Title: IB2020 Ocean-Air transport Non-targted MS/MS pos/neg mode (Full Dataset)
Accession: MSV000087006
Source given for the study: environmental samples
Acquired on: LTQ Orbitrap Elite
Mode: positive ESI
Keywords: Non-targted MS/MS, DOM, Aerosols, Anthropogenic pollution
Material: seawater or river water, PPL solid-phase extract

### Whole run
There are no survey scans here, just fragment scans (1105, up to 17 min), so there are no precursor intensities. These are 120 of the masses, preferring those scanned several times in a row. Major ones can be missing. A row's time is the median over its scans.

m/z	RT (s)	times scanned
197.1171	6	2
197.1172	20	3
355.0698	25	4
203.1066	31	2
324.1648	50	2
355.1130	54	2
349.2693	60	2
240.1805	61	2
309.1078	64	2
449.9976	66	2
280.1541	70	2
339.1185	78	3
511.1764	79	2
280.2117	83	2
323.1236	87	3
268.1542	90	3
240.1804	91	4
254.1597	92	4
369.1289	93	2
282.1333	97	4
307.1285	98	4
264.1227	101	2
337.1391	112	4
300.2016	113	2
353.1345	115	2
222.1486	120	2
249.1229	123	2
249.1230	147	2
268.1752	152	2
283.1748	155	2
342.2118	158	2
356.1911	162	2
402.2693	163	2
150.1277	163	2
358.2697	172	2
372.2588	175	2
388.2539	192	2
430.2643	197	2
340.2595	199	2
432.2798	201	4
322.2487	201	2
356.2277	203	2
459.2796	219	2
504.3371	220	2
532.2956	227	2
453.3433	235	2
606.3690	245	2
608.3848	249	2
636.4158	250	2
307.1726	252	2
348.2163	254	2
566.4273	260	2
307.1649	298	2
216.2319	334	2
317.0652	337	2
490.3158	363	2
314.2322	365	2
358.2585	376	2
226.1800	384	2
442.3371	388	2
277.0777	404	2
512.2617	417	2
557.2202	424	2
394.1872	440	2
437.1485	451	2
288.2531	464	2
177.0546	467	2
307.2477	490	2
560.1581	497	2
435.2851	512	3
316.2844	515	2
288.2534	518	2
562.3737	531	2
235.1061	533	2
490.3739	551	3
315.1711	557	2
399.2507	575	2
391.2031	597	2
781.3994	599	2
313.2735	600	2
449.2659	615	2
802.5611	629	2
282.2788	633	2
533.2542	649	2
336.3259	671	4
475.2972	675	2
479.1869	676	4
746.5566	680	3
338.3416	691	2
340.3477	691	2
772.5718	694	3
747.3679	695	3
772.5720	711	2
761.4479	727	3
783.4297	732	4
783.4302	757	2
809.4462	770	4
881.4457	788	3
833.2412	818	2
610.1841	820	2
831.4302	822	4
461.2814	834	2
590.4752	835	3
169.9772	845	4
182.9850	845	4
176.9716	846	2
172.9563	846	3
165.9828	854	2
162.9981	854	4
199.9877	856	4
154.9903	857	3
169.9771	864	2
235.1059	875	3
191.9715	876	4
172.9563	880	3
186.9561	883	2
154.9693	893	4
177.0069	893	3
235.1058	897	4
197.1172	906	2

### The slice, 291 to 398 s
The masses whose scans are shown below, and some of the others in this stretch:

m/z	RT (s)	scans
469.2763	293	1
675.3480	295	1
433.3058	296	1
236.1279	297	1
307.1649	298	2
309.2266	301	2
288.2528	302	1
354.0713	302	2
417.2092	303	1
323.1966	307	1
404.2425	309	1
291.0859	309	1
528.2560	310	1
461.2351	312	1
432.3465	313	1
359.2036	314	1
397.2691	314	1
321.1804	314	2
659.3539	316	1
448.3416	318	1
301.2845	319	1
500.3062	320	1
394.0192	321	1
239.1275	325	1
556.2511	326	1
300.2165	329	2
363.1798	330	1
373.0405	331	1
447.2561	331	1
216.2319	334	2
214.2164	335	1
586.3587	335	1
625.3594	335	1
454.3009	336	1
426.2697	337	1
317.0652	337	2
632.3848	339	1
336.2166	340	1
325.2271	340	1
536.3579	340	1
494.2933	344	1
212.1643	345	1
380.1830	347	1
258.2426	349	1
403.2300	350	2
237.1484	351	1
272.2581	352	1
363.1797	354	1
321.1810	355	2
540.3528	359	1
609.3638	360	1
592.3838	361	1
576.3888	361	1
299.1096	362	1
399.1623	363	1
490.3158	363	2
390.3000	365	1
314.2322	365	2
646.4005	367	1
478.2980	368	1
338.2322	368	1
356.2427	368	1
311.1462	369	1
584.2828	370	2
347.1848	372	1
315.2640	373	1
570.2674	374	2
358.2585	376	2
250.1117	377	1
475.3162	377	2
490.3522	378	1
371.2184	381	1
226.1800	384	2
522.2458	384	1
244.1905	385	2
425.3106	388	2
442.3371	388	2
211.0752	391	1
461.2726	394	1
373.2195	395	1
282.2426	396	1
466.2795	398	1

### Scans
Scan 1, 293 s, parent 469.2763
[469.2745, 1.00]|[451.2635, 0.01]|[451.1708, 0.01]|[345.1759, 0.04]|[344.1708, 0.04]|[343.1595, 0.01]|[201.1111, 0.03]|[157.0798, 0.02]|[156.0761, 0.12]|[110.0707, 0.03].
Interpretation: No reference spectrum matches. Candidate ion formulas, none certain: C21H37N6O6+, score 0.40. Losses from the precursor: H2O to 451.2635. Low-mass fragments fit 156.0761 C6H10N3O2+, 110.0707 C5H8N3+.

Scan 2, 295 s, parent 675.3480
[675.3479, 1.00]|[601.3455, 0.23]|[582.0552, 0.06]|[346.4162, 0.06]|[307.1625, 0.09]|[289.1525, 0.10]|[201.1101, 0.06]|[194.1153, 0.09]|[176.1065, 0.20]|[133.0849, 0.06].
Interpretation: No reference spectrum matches. No formula scored well. Losses from the precursor: C2H2O3 to 601.3455. Low-mass fragments fit 133.0849 C6H13O3+.

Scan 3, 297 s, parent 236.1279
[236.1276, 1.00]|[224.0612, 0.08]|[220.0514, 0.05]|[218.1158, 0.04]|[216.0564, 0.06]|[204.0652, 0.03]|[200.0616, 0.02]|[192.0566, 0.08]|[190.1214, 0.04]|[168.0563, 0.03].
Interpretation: Likely formula C13H17NO3 ([M+H]+, ion C13H18NO3+).

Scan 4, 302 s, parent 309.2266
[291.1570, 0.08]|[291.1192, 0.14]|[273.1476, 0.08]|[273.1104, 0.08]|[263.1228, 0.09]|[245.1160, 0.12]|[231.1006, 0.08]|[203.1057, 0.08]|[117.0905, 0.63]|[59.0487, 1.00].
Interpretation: Likely PPG (5), CC(O)COC(C)COC(C)COC(C)COC(C)CO or a close isomer (C15H32O6, [M+H]+). Estimated probability 0.72.
Peak formulas, by exact mass:
59.0487 C3H7O+
117.0905 C6H13O2+
Candidates for C15H32O6 [M+H]+, with the chance of each:
PPG (5), CC(O)COC(C)COC(C)COC(C)COC(C)CO (43%)
CC(O)COC(C)COCC(C)OCC(C)OCC(C)O (11%)
CC(O)COCC(C)OC(C)COCC(C)OC(C)CO (3%)
none of these (43%)

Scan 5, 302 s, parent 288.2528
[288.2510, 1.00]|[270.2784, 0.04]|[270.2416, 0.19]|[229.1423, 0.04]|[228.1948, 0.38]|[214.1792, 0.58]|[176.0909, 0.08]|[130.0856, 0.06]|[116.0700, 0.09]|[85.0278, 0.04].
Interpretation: Tentatively 2-(dodecylamino)-3-hydroxybutanoic acid, CCCCCCCCCCCCNC(C(=O)O)C(C)O or a related isomer (C16H33NO3, [M+H]+). Estimated probability 0.54.
Peak formulas, by exact mass:
85.0278 C4H5O2+
116.0700 C5H10NO2+
130.0856 C6H12NO2+
214.1792 C12H24NO2+ (C4H10O lost)
228.1948 C13H26NO2+ (C3H8O lost)
270.2416 C16H32NO2+ (H2O lost)
288.2510 C16H34NO3+ precursor
Candidates for C16H33NO3 [M+H]+, with the chance of each:
2-(dodecylamino)-3-hydroxybutanoic acid, CCCCCCCCCCCCNC(C(=O)O)C(C)O (21%)
CCCCCCCCCCCCCNC(CO)C(=O)O (7%)
none of these (72%)

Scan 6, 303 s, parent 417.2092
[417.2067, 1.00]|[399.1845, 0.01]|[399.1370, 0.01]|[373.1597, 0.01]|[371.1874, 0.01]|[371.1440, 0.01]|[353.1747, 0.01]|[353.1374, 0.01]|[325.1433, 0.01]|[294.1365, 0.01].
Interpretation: Composition C18H34NaO9+; not identified further. Another ion of the same compound would help confirm this.

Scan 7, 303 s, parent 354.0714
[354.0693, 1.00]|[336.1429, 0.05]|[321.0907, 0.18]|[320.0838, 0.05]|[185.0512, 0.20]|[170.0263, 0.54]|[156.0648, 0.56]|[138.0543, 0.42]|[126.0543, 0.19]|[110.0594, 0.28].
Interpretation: 4'-O-Demethyl pantoprazole sulfide, COc1c(CSc2nc3ccc(OC(F)F)cc3[nH]2)[nH]ccc1=O or a close isomer (C15H13F2N3O3S, [M+H]+). Estimated probability 0.90. Likely class: Benzimidazoles.
Peak formulas, by exact mass:
110.0594 C6H8NO+
126.0543 C6H8NO2+
138.0543 C7H8NO2+
170.0263 C7H8NO2S+
185.0512 C8H7F2N2O+
320.0838 C15H12F2N3O3+ (H2S lost)
321.0907 C15H13F2N3O3+•
354.0693 C15H14F2N3O3S+ precursor
Candidates for C15H13F2N3O3S [M+H]+, with the chance of each:
4'-O-Demethyl pantoprazole sulfide, COc1c(CSc2nc3ccc(OC(F)F)cc3[nH]2)[nH]ccc1=O (34%)
none of these (66%)

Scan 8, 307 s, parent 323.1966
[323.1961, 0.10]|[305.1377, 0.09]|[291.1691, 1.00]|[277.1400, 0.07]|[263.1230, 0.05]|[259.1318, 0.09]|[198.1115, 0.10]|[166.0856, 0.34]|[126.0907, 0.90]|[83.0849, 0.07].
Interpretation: Composition C17H27N2O4+; not identified further. This scan alone may not settle the call. Estimated probability 0.93.
Peak formulas, by exact mass:
83.0849 C6H11+
126.0907 C7H12NO+
166.0856 C9H12NO2+
198.1115 C10H16NO3+
259.1318 C16H19O3+
291.1691 C16H23N2O3+ (CH4O lost)
323.1961 C17H27N2O4+ precursor

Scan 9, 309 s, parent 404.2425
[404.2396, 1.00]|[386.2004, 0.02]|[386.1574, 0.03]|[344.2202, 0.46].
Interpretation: Ion formula probably C23H34NO5+. Estimated probability 0.68.
Peak formulas, by exact mass:
344.2202 C21H30NO3+ (C2H4O2 lost)
404.2396 C23H34NO5+ precursor

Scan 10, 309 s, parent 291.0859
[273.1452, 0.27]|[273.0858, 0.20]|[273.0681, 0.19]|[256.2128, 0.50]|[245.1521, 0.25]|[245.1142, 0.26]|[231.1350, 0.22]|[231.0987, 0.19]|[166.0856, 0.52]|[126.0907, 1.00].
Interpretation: Ion formula probably C15H15O6+. This scan alone may not settle the call.

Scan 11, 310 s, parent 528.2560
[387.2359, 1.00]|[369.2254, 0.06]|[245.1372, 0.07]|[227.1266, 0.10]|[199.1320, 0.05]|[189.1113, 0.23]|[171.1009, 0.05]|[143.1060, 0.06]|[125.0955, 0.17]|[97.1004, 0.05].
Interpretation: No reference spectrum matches. Candidate ion formulas, none certain: C22H43NO11P+, score 0.55; C27H39NNaO8+, score 0.36. Assuming C22H43NO11P+: fragment formulas: 387.2359 C20H35O7+, 369.2254 C20H33O6+, 245.1372 C12H21O5+, 227.1266 C12H19O4+, 199.1320 C11H19O3+, 189.1113 C9H17O4+, 171.1009 C9H15O3+, 143.1060 C8H15O2+, 125.0955 C8H13O+, 97.1004 C7H13+. Losses from the precursor: C2H8NO4P to 387.2359.

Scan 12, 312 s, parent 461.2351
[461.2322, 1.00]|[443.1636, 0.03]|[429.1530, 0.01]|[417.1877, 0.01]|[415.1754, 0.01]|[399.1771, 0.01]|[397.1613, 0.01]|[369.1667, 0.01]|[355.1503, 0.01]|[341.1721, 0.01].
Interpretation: Ion formula probably C20H38NaO10+. Another ion of the same compound would help confirm this.

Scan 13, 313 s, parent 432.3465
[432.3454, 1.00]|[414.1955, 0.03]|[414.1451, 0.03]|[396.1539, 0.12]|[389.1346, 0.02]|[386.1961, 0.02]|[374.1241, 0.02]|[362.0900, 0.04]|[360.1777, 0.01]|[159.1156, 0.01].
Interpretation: Composition C27H46NO3+; not identified further.

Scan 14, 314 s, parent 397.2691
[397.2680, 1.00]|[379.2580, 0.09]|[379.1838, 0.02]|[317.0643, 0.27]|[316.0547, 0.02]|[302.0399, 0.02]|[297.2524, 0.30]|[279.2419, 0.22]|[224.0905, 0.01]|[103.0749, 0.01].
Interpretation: Ion formula probably C21H37N2O5+. This scan alone may not settle the call. Estimated probability 0.82.
Peak formulas, by exact mass:
103.0749 C5H11O2+
224.0905 C11H14NO4+
279.2419 C17H31N2O+
297.2524 C17H33N2O2+
379.2580 C21H35N2O4+ (H2O lost)
397.2680 C21H37N2O5+ precursor

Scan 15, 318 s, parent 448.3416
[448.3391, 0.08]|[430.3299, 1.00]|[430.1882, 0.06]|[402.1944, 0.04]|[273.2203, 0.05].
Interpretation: Composition C27H46NO4+; not identified further. This scan alone may not settle the call. Estimated probability 0.97.
Peak formulas, by exact mass:
273.2203 C19H29O+
430.3299 C27H44NO3+ (H2O lost)
448.3391 C27H46NO4+ precursor

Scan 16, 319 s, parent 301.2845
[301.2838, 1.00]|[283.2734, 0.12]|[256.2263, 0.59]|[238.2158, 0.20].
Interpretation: Ion formula probably C17H37N2O2+. Estimated probability 0.81.
Peak formulas, by exact mass:
238.2158 C15H28NO+
256.2263 C15H30NO2+ (C2H7N lost)
283.2734 C17H35N2O+ (H2O lost)
301.2838 C17H37N2O2+ precursor

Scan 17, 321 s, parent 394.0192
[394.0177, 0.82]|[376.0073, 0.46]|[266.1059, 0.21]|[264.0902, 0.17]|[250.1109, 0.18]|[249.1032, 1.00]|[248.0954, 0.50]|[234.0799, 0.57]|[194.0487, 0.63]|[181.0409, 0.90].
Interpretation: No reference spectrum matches. Candidate ion formulas, none certain: C18H18BrClNO2+, score 0.14. Losses from the precursor: H2O to 376.0073.

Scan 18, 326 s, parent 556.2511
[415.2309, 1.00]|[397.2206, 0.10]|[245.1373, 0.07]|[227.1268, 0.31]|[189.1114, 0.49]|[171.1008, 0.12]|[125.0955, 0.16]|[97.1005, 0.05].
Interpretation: Composition C23H43NO12P+; not identified further. Estimated probability 0.99.
Peak formulas, by exact mass:
97.1005 C7H13+
125.0955 C8H13O+
171.1008 C9H15O3+
189.1114 C9H17O4+
227.1268 C12H19O4+
245.1373 C12H21O5+
397.2206 C21H33O7+
415.2309 C21H35O8+

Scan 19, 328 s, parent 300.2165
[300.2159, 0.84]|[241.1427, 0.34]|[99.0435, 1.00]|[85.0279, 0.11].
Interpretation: Composition C16H30NO4+; not identified further. Estimated probability 1.00.
Peak formulas, by exact mass:
85.0279 C4H5O2+
99.0435 C5H7O2+
241.1427 C13H21O4+ (C3H9N lost)
300.2159 C16H30NO4+ precursor

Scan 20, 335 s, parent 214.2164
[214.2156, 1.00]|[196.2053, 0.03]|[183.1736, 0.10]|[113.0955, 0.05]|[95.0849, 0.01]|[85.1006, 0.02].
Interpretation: Likely formula C13H27NO ([M+H]+, ion C13H28NO+). Estimated probability 0.98.
Peak formulas, by exact mass:
85.1006 C6H13+
95.0849 C7H11+
113.0955 C7H13O+
183.1736 C12H23O+ (CH5N lost)
196.2053 C13H26N+ (H2O lost)
214.2156 C13H28NO+ precursor
Candidates for C13H27NO [M+H]+, with the chance of each:
CCCCCCC(=O)CCCCCNC (in silico) (11%)
none of these (89%)

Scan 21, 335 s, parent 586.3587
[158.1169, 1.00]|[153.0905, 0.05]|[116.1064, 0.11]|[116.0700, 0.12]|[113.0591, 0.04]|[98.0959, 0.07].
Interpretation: Composition C30H52NO10+; not identified further. Estimated probability 0.99.
Peak formulas, by exact mass:
98.0959 C6H12N+
113.0591 C6H9O2+
116.0700 C5H10NO2+
116.1064 C6H14NO+
153.0905 C9H13O2+
158.1169 C8H16NO2+

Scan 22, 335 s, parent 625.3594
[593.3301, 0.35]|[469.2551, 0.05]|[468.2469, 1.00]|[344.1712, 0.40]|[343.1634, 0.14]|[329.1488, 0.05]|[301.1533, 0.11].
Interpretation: Likely formula C34H48N4O7 ([M+H]+, ion C34H49N4O7+). Estimated probability 0.97.
Peak formulas, by exact mass:
301.1533 C17H21N2O3+
329.1488 C18H21N2O4+
343.1634 C19H23N2O4+
344.1712 C19H24N2O4+•
468.2469 C26H34N3O5+
593.3301 C33H45N4O6+ (CH4O lost)

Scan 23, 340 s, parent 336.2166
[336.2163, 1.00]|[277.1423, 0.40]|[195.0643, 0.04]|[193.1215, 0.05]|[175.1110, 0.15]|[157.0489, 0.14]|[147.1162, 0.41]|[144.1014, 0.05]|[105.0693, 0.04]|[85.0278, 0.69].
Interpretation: Composition C19H30NO4+; not identified further. Estimated probability 1.00. Likely class: Fatty Acyls.
Peak formulas, by exact mass:
85.0278 C4H5O2+
105.0693 C8H9+
144.1014 C7H14NO2+
147.1162 C11H15+
157.0489 C7H9O4+
175.1110 C12H15O+
193.1215 C12H17O2+
195.0643 C10H11O4+
277.1423 C16H21O4+ (C3H9N lost)
336.2163 C19H30NO4+ precursor

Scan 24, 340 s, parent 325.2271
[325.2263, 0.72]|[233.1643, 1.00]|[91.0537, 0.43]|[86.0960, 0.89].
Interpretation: Composition C21H29N2O+; not identified further. Estimated probability 1.00.
Peak formulas, by exact mass:
86.0960 C5H12N+
91.0537 C7H7+
233.1643 C14H21N2O+ (C7H8 lost)
325.2263 C21H29N2O+ precursor

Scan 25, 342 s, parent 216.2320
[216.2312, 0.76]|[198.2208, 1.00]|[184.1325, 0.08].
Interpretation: Tentatively the lipid SPB 13:0;O (C13H29NO, [M+H]+). Estimated probability 0.59.
Peak formulas, by exact mass:
198.2208 C13H28N+ (H2O lost)
216.2312 C13H30NO+ precursor

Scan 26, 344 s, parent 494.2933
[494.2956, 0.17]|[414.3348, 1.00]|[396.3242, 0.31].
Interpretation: Composition C27H44NO5S+; not identified further. Estimated probability 0.93.
Peak formulas, by exact mass:
396.3242 C27H42NO+ (H2O4S lost)
414.3348 C27H44NO2+ (SO3 lost)
494.2956 C27H44NO5S+ precursor

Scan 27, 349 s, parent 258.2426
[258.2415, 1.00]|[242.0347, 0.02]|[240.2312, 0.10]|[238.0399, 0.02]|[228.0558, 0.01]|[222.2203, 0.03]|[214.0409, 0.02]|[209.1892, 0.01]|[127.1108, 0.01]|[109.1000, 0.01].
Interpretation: Composition C15H32NO2+; not identified further. Estimated probability 0.98.
Peak formulas, by exact mass:
109.1000 C8H13+
127.1108 C8H15O+
209.1892 C14H25O+
222.2203 C15H28N+ (2 H2O lost)
240.2312 C15H30NO+ (H2O lost)
258.2415 C15H32NO2+ precursor

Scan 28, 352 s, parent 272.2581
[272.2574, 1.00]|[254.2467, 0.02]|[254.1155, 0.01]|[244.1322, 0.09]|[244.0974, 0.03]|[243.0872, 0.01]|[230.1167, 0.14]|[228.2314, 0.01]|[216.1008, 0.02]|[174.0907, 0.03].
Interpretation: Ion formula probably C16H34NO2+.

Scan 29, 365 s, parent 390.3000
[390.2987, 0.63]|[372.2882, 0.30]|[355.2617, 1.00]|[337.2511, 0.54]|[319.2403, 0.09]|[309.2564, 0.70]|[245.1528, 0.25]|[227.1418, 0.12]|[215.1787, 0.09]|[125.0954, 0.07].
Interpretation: Composition C24H40NO3+; not identified further. Estimated probability 0.98.
Peak formulas, by exact mass:
125.0954 C8H13O+
215.1787 C16H23+
245.1528 C16H21O2+
309.2564 C23H33+
319.2403 C24H31+
337.2511 C24H33O+ (2 H2O + NH3 lost)
355.2617 C24H35O2+ (H2O + NH3 lost)
372.2882 C24H38NO2+ (H2O lost)
390.2987 C24H40NO3+ precursor

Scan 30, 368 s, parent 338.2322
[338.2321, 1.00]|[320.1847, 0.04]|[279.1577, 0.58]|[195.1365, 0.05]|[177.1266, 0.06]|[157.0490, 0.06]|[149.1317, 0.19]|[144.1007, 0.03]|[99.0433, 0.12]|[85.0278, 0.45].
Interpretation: acylcarnitine; CAR 12:3; C19H31NO4; [M+H]+.
Peak formulas, by exact mass:
85.0278 C4H5O2+
99.0433 C5H7O2+
144.1007 C7H14NO2+
149.1317 C11H17+
157.0490 C7H9O4+
177.1266 C12H17O+
195.1365 C12H19O2+
279.1577 C16H23O4+ (C3H9N lost)
338.2321 C19H32NO4+ precursor

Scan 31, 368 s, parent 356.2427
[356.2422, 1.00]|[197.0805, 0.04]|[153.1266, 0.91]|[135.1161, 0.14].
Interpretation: Ion formula probably C19H34NO5+. Estimated probability 0.82.
Peak formulas, by exact mass:
135.1161 C10H15+
153.1266 C10H17O+
197.0805 C10H13O4+
356.2422 C19H34NO5+ precursor

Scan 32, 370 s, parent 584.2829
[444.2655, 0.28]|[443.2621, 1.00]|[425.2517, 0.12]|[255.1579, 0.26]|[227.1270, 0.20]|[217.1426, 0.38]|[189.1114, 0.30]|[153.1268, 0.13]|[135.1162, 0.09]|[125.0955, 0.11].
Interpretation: Composition C25H47NO12P+; not identified further. Estimated probability 0.99.
Peak formulas, by exact mass:
125.0955 C8H13O+
135.1162 C10H15+
153.1268 C10H17O+
189.1114 C9H17O4+
217.1426 C11H21O4+
227.1270 C12H19O4+
255.1579 C14H23O4+
425.2517 C23H37O7+
443.2621 C23H39O8+

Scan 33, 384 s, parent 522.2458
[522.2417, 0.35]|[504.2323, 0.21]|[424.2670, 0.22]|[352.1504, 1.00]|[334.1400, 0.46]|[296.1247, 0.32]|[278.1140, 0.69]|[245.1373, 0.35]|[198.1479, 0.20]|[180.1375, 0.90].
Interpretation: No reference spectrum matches. Candidate ion formulas, none certain: C28H37NNaO7+, score 0.58. The first would be C28H37NO7 as [M+Na]+. Assuming C28H37NNaO7+: assigned product ions: 504.2323 C28H35NNaO6+, 352.1504 C19H23NNaO4+, 334.1400 C19H21NNaO3+, 296.1247 C16H19NNaO3+, 278.1140 C16H17NNaO2+, 245.1373 C12H21O5+, 198.1479 C11H20NO2+, 180.1375 C11H18NO+. Losses from the precursor: H2O to 504.2323.

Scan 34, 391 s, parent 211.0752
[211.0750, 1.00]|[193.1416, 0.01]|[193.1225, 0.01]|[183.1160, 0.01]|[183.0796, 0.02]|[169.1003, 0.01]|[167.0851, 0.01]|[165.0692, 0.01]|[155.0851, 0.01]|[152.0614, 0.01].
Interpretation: Composition C14H11O2+; not identified further. Estimated probability 0.99.
Peak formulas, by exact mass:
152.0614 C12H8+•
155.0851 C12H11+ (C2O2 lost)
165.0692 C13H9+ (CH2O2 lost)
167.0851 C13H11+ (CO2 lost)
183.0796 C13H11O+ (CO lost)
211.0750 C14H11O2+ precursor

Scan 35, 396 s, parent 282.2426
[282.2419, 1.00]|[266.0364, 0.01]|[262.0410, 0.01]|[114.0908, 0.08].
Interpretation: Composition C17H32NO2+; not identified further. Estimated probability 0.97.
Peak formulas, by exact mass:
114.0908 C6H12NO+
282.2419 C17H32NO2+ precursor

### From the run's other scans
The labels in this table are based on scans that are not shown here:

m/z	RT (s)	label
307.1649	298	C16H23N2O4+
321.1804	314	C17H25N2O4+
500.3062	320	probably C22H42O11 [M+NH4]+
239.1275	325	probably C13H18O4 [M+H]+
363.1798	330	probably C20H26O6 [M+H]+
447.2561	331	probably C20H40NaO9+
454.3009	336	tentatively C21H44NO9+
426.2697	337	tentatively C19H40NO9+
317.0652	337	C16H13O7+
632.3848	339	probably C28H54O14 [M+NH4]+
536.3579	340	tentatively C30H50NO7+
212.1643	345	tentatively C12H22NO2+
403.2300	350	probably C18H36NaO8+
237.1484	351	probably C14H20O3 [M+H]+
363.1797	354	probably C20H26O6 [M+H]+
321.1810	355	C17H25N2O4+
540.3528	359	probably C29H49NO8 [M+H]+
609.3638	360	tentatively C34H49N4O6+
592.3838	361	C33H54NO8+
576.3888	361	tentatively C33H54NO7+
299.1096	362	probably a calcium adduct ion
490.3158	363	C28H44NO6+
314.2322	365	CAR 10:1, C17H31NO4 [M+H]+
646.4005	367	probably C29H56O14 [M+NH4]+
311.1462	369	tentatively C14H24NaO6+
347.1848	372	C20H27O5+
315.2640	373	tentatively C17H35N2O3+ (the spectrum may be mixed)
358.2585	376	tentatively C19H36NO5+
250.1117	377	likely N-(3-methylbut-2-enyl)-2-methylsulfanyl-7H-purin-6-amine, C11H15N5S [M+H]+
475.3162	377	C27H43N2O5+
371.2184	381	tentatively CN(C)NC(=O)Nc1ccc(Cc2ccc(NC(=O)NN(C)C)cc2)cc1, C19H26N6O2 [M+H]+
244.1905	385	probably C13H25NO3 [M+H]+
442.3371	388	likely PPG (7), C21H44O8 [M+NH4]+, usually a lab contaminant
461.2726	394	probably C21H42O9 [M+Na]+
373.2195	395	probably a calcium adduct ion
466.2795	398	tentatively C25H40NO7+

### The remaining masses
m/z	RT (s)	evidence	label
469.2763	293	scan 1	unknown
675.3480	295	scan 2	unknown
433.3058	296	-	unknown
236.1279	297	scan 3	probably C13H17NO3 [M+H]+
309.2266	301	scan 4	likely PPG (5) or an isomer, C15H32O6 [M+H]+, usually a lab contaminant
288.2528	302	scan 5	tentatively 2-(dodecylamino)-3-hydroxybutanoic acid or an isomer, C16H33NO3 [M+H]+
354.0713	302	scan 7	4'-O-Demethyl pantoprazole sulfide or an isomer, C15H13F2N3O3S [M+H]+
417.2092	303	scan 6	probably C18H34NaO9+
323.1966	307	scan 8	probably C17H27N2O4+
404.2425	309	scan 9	tentatively C23H34NO5+
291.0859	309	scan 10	tentatively C15H15O6+
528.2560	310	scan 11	unknown
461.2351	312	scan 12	tentatively C20H38NaO10+
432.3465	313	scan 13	probably C27H46NO3+
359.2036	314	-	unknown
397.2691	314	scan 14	tentatively C21H37N2O5+
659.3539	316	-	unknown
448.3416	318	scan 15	probably C27H46NO4+
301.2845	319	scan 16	tentatively C17H37N2O2+
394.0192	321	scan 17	unknown
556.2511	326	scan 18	C23H43NO12P+
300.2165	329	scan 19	C16H30NO4+
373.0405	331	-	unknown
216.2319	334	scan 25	tentatively SPB 13:0;O, C13H29NO [M+H]+
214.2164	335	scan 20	probably C13H27NO [M+H]+
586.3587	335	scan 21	C30H52NO10+
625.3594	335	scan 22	probably C34H48N4O7 [M+H]+
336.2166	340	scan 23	C19H30NO4+
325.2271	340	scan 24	C21H29N2O+
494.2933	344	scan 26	C27H44NO5S+
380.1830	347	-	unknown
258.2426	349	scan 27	C15H32NO2+
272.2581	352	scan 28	tentatively C16H34NO2+
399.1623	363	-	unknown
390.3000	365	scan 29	C24H40NO3+
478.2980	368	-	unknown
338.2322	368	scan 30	CAR 12:3, C19H31NO4 [M+H]+
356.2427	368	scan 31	tentatively C19H34NO5+
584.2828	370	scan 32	C25H47NO12P+
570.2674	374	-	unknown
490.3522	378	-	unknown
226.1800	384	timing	probably [M+H-H2O]+ of the molecule that gives 244.1905 (C13H25NO3)
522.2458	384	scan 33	unknown
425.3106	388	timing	probably [M+H]+ of the molecule that gives 442.3371 (likely PPG (7)), usually a lab contaminant
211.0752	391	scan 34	C14H11O2+
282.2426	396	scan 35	C17H32NO2+

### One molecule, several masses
- At 385 s, 2 masses probably come from one molecule, C13H25NO3: 244.1905 [M+H]+ and 226.1800 [M+H-H2O]+.
- At 388 s, 2 masses probably come from one molecule, likely PPG (7) (C21H44O8), usually a lab contaminant: 442.3371 [M+NH4]+ and 425.3106 [M+H]+.